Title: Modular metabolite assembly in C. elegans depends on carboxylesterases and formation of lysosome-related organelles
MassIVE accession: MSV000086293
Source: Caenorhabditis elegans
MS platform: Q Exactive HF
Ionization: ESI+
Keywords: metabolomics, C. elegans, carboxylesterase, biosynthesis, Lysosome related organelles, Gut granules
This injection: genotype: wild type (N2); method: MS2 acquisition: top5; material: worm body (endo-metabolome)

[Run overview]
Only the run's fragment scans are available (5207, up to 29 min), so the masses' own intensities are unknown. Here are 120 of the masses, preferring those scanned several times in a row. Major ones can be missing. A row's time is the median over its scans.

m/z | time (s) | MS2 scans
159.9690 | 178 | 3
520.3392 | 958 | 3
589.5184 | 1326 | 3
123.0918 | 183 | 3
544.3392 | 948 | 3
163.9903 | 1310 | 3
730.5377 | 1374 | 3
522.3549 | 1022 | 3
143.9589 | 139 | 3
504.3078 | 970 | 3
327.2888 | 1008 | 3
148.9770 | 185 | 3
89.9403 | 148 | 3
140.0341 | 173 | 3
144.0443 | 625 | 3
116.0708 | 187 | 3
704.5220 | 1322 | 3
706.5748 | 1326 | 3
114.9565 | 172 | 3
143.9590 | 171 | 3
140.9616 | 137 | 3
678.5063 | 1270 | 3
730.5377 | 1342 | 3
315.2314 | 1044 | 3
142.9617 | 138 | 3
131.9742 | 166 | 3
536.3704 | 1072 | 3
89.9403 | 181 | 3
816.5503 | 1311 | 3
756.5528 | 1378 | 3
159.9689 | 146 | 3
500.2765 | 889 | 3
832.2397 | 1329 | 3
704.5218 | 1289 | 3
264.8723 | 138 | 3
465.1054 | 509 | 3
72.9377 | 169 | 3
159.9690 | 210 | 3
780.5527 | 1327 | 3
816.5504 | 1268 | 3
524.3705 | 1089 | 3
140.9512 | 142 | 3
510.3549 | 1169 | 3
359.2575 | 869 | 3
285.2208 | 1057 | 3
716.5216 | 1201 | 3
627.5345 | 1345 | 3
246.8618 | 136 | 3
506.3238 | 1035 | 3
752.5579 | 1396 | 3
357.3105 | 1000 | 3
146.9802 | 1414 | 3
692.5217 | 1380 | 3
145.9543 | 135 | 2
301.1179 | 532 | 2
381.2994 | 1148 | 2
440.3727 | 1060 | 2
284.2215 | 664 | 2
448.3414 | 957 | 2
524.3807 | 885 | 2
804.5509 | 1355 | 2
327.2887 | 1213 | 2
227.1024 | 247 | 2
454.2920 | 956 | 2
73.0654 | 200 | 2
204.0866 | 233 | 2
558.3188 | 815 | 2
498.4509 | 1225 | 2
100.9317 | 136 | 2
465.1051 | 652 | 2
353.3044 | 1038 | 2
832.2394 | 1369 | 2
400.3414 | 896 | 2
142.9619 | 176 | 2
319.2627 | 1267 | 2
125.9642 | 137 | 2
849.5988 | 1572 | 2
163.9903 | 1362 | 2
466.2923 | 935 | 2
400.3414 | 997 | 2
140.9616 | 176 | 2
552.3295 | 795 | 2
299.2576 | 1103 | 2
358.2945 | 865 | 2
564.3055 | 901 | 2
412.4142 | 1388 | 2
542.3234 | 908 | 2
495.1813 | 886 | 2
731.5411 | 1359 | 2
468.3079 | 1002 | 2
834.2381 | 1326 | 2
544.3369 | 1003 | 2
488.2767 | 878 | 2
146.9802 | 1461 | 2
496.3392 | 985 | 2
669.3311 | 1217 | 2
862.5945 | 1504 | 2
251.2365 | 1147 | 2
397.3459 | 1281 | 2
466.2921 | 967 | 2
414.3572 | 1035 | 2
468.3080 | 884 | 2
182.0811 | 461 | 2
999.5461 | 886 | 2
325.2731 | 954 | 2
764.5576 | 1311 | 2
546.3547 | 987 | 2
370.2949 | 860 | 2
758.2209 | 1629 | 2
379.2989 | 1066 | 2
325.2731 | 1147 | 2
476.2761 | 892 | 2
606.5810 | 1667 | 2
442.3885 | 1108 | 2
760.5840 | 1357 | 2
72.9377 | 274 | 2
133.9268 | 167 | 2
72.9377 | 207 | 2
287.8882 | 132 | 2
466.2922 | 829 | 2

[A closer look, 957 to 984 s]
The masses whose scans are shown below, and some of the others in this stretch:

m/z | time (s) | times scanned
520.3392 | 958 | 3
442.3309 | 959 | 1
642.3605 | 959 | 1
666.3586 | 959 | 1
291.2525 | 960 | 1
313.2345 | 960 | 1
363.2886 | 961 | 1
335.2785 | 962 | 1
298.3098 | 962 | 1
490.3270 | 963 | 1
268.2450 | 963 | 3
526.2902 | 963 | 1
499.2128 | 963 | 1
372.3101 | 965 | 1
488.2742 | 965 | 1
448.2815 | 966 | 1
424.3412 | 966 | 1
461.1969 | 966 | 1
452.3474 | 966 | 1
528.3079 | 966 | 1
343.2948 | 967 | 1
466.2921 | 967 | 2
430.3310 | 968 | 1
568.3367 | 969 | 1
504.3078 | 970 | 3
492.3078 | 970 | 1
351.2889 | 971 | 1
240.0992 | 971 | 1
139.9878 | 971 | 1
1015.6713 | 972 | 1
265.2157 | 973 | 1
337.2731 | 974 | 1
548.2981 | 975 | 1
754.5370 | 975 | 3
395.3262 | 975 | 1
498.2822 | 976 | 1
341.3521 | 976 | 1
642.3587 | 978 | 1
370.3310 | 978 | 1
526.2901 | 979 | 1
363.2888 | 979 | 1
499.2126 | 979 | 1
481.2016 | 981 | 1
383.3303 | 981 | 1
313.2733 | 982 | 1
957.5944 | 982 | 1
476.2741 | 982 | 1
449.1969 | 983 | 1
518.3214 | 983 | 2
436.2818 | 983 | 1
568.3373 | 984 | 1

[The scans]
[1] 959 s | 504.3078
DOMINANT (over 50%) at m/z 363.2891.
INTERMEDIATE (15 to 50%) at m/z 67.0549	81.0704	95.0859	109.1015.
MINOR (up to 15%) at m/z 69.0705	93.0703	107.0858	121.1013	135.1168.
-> Composition C25H47NO7P+; not identified further. Class: Glycerophospholipids.

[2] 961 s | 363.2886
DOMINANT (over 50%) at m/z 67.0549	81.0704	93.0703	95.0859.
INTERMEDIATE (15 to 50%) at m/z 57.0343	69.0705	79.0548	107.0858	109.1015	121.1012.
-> Composition C23H39O3+; not identified further.

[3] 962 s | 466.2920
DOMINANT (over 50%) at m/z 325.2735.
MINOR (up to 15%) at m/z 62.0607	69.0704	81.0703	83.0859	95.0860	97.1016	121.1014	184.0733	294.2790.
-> Composition C22H45NO7P+; not identified further.

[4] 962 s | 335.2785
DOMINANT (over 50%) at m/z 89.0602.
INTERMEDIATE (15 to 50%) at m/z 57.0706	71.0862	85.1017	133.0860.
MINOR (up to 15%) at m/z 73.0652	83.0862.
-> [M+H]+ of C18H38O5; a weak lead is 2-[2-[2-(2-decoxyethoxy)ethoxy]ethoxy]ethanol, CCCCCCCCCCOCCOCCOCCOCCO or something close to it. Class: Organooxygen compounds.
Candidates for C18H38O5 [M+H]+, with the chance of each: 2-[2-[2-(2-decoxyethoxy)ethoxy]ethoxy]ethanol, CCCCCCCCCCOCCOCCOCCOCCO (0.48) | something else (0.52)

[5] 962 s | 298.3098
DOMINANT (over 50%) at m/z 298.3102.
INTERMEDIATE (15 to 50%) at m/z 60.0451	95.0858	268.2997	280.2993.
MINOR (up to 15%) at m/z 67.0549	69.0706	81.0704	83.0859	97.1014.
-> Composition C19H40NO+; not identified further.

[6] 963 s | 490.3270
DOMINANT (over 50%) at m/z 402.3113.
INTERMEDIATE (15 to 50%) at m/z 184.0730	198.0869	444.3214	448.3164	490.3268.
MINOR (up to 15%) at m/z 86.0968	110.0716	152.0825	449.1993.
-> Small ions: 152.0825 C7H10N3O+, 110.0716 C5H8N3+, 86.0968 C5H12N+.

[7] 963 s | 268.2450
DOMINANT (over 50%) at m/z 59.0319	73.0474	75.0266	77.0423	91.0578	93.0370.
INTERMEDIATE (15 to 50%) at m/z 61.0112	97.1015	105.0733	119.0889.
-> Unassigned.

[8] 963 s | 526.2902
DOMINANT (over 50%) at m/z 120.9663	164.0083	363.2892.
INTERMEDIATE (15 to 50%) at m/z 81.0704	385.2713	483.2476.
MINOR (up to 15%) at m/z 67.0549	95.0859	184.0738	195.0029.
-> Composition C25H46NNaO7P+; not identified further.

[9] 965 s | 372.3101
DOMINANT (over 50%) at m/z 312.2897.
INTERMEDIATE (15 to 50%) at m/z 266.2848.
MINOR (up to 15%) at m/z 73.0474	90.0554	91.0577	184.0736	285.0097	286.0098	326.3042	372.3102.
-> Composition C21H42NO4+; not identified further.

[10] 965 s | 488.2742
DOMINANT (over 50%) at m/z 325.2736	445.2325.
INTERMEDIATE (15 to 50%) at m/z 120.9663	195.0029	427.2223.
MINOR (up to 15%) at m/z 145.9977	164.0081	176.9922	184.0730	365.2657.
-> Composition C22H44NNaO7P+; not identified further.

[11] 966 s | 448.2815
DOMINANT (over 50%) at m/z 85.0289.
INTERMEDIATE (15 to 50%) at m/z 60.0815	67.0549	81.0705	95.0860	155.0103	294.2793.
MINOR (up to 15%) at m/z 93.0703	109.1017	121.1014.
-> Tentative composition C22H43NO6P+. Another ion of the same compound would help confirm this.

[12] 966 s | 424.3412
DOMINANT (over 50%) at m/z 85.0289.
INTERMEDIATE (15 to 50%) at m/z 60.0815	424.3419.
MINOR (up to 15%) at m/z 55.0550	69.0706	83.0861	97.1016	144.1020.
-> Composition C25H46NO4+; not identified further.

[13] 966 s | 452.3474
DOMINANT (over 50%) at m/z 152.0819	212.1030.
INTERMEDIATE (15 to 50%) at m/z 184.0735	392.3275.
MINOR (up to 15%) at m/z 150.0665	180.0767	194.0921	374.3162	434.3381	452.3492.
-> Best formula C25H45N3O4 as [M+H]+; not identified further.

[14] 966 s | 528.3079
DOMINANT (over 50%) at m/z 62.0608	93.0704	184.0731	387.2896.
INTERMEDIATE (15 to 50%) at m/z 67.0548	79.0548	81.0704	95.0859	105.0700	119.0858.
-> Composition C27H47NO7P+; not identified further. Class: Glycerophospholipids.

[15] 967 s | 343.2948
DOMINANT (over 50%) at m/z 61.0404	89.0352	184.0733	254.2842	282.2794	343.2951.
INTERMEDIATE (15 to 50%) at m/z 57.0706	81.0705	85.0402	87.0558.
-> Ranked ion formulas (unconfirmed): C19H39N2O3+ 0.67. Small ions: 87.0558 C3H7N2O+, 85.0402 C3H5N2O+, 81.0705 C6H9+, 57.0706 C4H9+.

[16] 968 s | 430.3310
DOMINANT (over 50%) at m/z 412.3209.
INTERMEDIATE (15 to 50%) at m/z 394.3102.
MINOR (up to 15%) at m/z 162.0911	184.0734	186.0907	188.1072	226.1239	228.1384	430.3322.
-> Composition C27H44NO3+; not identified further.

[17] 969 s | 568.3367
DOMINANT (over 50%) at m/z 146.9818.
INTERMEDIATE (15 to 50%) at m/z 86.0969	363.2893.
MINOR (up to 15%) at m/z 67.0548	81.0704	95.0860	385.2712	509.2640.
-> Lipid LPC 20:3 (C28H52NO7P, [M+Na]+); chains and positions are not fixed.

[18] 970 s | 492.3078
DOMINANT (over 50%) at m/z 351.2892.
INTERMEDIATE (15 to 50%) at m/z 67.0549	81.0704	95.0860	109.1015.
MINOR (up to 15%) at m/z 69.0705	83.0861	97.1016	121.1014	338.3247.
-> Composition C24H47NO7P+; not identified further.

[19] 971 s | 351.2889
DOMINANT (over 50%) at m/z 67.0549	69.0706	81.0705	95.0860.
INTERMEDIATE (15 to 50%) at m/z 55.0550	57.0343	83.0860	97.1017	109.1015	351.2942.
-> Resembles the [M+H-H2O]+ spectrum of MG 18:1 (m/z 339.2894); the precursor differs by +C. (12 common, 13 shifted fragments) That gives C22H39O3+. The formula is firmer than the structure.

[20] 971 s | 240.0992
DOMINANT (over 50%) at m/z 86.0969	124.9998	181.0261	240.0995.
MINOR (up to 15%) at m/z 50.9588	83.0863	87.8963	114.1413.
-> [M]+ of C8H19NO5P; a weak lead is C[N+](C)(C)CCOP(=O)(O)OCCC=O or something close to it.

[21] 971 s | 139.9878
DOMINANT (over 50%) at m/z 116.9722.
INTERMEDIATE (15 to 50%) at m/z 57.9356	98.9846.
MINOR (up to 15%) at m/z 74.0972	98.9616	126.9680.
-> Likely inorganic or metal-containing ion.

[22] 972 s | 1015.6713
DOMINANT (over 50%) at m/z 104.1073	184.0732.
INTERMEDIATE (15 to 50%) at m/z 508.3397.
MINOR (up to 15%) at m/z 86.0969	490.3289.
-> Tentatively the lipid LPC 17:1 (C25H50NO7P, [2M+H]+). Another ion of the same compound would help confirm this.

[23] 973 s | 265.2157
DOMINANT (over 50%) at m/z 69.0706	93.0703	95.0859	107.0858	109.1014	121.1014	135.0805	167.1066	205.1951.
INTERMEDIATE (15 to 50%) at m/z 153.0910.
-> Composition C17H29O2+; not identified further. Class: Fatty Acyls.

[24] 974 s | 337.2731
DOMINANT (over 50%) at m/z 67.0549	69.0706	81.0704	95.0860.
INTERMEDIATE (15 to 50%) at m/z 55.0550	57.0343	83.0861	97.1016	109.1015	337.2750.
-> Lipid MG 18:2 (C21H38O4, [M+H-H2O]+); chains and positions are not fixed.

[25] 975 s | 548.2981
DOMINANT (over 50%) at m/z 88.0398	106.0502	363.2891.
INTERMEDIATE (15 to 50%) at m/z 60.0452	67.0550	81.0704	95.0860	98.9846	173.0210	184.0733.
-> Tentatively the lipid LPS 20:3 (C26H46NO9P, [M+H]+).

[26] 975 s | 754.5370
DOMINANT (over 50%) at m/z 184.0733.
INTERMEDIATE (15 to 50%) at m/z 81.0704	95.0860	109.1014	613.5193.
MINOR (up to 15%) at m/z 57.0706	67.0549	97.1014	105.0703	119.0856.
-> Composition C42H77NO8P+; not identified further. Class: Glycerophospholipids.

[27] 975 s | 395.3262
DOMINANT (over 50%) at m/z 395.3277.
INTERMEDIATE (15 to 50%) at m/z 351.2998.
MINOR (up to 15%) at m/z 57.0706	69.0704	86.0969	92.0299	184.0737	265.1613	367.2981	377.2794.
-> Small ions: 86.0969 C5H12N+, 69.0704 C5H9+, 57.0706 C4H9+.

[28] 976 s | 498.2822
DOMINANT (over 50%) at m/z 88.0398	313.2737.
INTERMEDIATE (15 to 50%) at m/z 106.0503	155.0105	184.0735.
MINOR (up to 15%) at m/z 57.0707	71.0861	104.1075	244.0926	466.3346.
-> Ranked ion formulas (unconfirmed): C22H45NO9P+ 0.64; C27H41NNaO6+ 0.14; C24H45KNO7+ 0.08. The first would be C22H44NO9P as [M+H]+. Small ions: 106.0503 C3H8NO3+, 104.1075 C5H14NO+, 88.0398 C3H6NO2+, 71.0861 C5H11+.

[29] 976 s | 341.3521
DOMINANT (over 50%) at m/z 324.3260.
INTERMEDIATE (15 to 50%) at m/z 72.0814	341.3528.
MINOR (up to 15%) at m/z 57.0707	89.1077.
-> Composition C21H45N2O+; not identified further.

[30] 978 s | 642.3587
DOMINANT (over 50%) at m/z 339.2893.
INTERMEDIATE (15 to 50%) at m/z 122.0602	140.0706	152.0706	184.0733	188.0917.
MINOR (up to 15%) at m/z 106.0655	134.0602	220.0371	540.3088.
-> Small ions: 152.0706 C8H10NO2+, 122.0602 C7H8NO+, 106.0655 C7H8N+.

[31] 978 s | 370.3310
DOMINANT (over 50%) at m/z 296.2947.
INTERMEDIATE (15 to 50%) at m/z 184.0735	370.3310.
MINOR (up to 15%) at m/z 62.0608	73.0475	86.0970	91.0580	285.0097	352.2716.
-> Composition C22H44NO3+; not identified further.

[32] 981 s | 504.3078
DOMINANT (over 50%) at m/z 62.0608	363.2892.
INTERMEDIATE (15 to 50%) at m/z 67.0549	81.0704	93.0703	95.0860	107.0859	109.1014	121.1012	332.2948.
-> Fragments are those of a lysophosphatidylethanolamine. Mass fits LPE 20:3, C25H46NO7P, as [M+H]+. The chain is known only by its carbons and double bonds.

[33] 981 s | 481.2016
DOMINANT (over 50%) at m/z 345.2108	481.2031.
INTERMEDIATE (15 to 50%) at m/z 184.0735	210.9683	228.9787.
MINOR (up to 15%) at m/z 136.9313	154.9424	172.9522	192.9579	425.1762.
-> No annotation.

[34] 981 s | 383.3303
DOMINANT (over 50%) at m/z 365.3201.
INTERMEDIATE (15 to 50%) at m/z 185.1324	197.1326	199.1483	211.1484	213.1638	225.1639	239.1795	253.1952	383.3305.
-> Composition C27H43O+; not identified further. Class: Steroids and steroid derivatives.
Candidates, with the chance of each: CC(C)CCCC(C)C1CC=C2C3=C(CCC21C)C1(C)CCC(O)CC1=CC3 as [M+H]+ (0.08) | CC(C)CCCC(C)C1CCC2C3C(O)C=C4CC(O)CCC4(C)C3CC(O)C12C as [M+H-2H2O]+ (0.06) | something else (0.86)

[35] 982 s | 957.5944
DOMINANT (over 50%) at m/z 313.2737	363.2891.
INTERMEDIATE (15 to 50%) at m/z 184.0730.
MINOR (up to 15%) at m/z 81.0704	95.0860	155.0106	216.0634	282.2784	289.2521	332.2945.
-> Small ions: 95.0860 C7H11+, 81.0704 C6H9+.

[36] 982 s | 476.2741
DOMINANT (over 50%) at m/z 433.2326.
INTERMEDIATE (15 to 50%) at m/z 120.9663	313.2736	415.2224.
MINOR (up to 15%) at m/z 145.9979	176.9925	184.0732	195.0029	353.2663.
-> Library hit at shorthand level: LPE 16:0 | C21H44NO7P | [M+Na]+.

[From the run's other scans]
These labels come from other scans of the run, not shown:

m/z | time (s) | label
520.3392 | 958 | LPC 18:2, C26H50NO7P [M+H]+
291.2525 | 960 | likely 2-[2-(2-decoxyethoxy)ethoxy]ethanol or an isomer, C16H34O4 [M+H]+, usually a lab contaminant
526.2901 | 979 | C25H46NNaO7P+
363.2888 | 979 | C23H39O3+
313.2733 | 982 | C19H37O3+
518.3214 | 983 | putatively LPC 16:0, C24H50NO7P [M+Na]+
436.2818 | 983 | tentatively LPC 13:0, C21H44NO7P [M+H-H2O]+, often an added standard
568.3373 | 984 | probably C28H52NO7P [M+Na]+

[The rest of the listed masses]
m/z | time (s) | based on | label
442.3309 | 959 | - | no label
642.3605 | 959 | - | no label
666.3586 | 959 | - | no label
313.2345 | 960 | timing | probably [M+Na]+ of the molecule that gives 291.2525 (likely 2-[2-(2-decoxyethoxy)ethoxy]ethanol or an isomer), usually a lab contaminant
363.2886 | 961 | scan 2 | C23H39O3+
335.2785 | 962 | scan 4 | tentatively 2-[2-[2-(2-decoxyethoxy)ethoxy]ethoxy]ethanol or an isomer, C18H38O5 [M+H]+, usually a lab contaminant
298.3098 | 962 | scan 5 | C19H40NO+
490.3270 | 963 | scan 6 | no label
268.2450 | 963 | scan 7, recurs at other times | no label (perhaps background, or a peak's tail)
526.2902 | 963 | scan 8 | C25H46NNaO7P+
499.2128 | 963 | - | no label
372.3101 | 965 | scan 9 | C21H42NO4+
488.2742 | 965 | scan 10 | probably C22H44NNaO7P+
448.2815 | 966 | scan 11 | tentatively C22H43NO6P+
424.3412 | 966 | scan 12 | C25H46NO4+
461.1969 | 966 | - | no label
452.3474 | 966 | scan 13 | probably C25H45N3O4 [M+H]+
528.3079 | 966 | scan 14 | C27H47NO7P+
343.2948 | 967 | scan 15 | no label
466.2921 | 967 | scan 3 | probably C22H45NO7P+
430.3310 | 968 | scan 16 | probably C27H44NO3+
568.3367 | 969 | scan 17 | LPC 20:3, C28H52NO7P [M+Na]+
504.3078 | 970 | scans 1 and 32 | LPE 20:3, C25H46NO7P [M+H]+
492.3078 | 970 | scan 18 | C24H47NO7P+
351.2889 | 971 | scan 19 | C22H39O3+
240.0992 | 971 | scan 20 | tentatively C[N+](C)(C)CCOP(=O)(O)OCCC=O or an isomer, C8H19NO5P [M]+
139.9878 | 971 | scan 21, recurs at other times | probably an inorganic or metal-containing ion (perhaps background, or a peak's tail)
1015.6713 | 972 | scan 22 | tentatively LPC 17:1, C25H50NO7P [2M+H]+
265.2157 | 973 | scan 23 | C17H29O2+
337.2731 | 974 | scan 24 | MG 18:2, C21H38O4 [M+H-H2O]+
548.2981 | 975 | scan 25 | tentatively LPS 20:3, C26H46NO9P [M+H]+
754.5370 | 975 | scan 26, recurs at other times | C42H77NO8P+ (perhaps background, or a peak's tail)
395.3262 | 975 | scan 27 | no label
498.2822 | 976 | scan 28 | no label
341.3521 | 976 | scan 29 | probably C21H45N2O+
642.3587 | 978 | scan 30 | no label
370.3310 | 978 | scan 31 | probably C22H44NO3+
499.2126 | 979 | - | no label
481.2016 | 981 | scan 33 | no label
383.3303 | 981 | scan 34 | C27H43O+
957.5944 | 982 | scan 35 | no label
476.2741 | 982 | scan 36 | putatively LPE 16:0, C21H44NO7P [M+Na]+
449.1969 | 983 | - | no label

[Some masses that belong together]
- At 960 s, 2 masses probably come from one molecule, likely 2-[2-(2-decoxyethoxy)ethoxy]ethanol or an isomer (C16H34O4), usually a lab contaminant: 291.2525 [M+H]+ and 313.2345 [M+Na]+.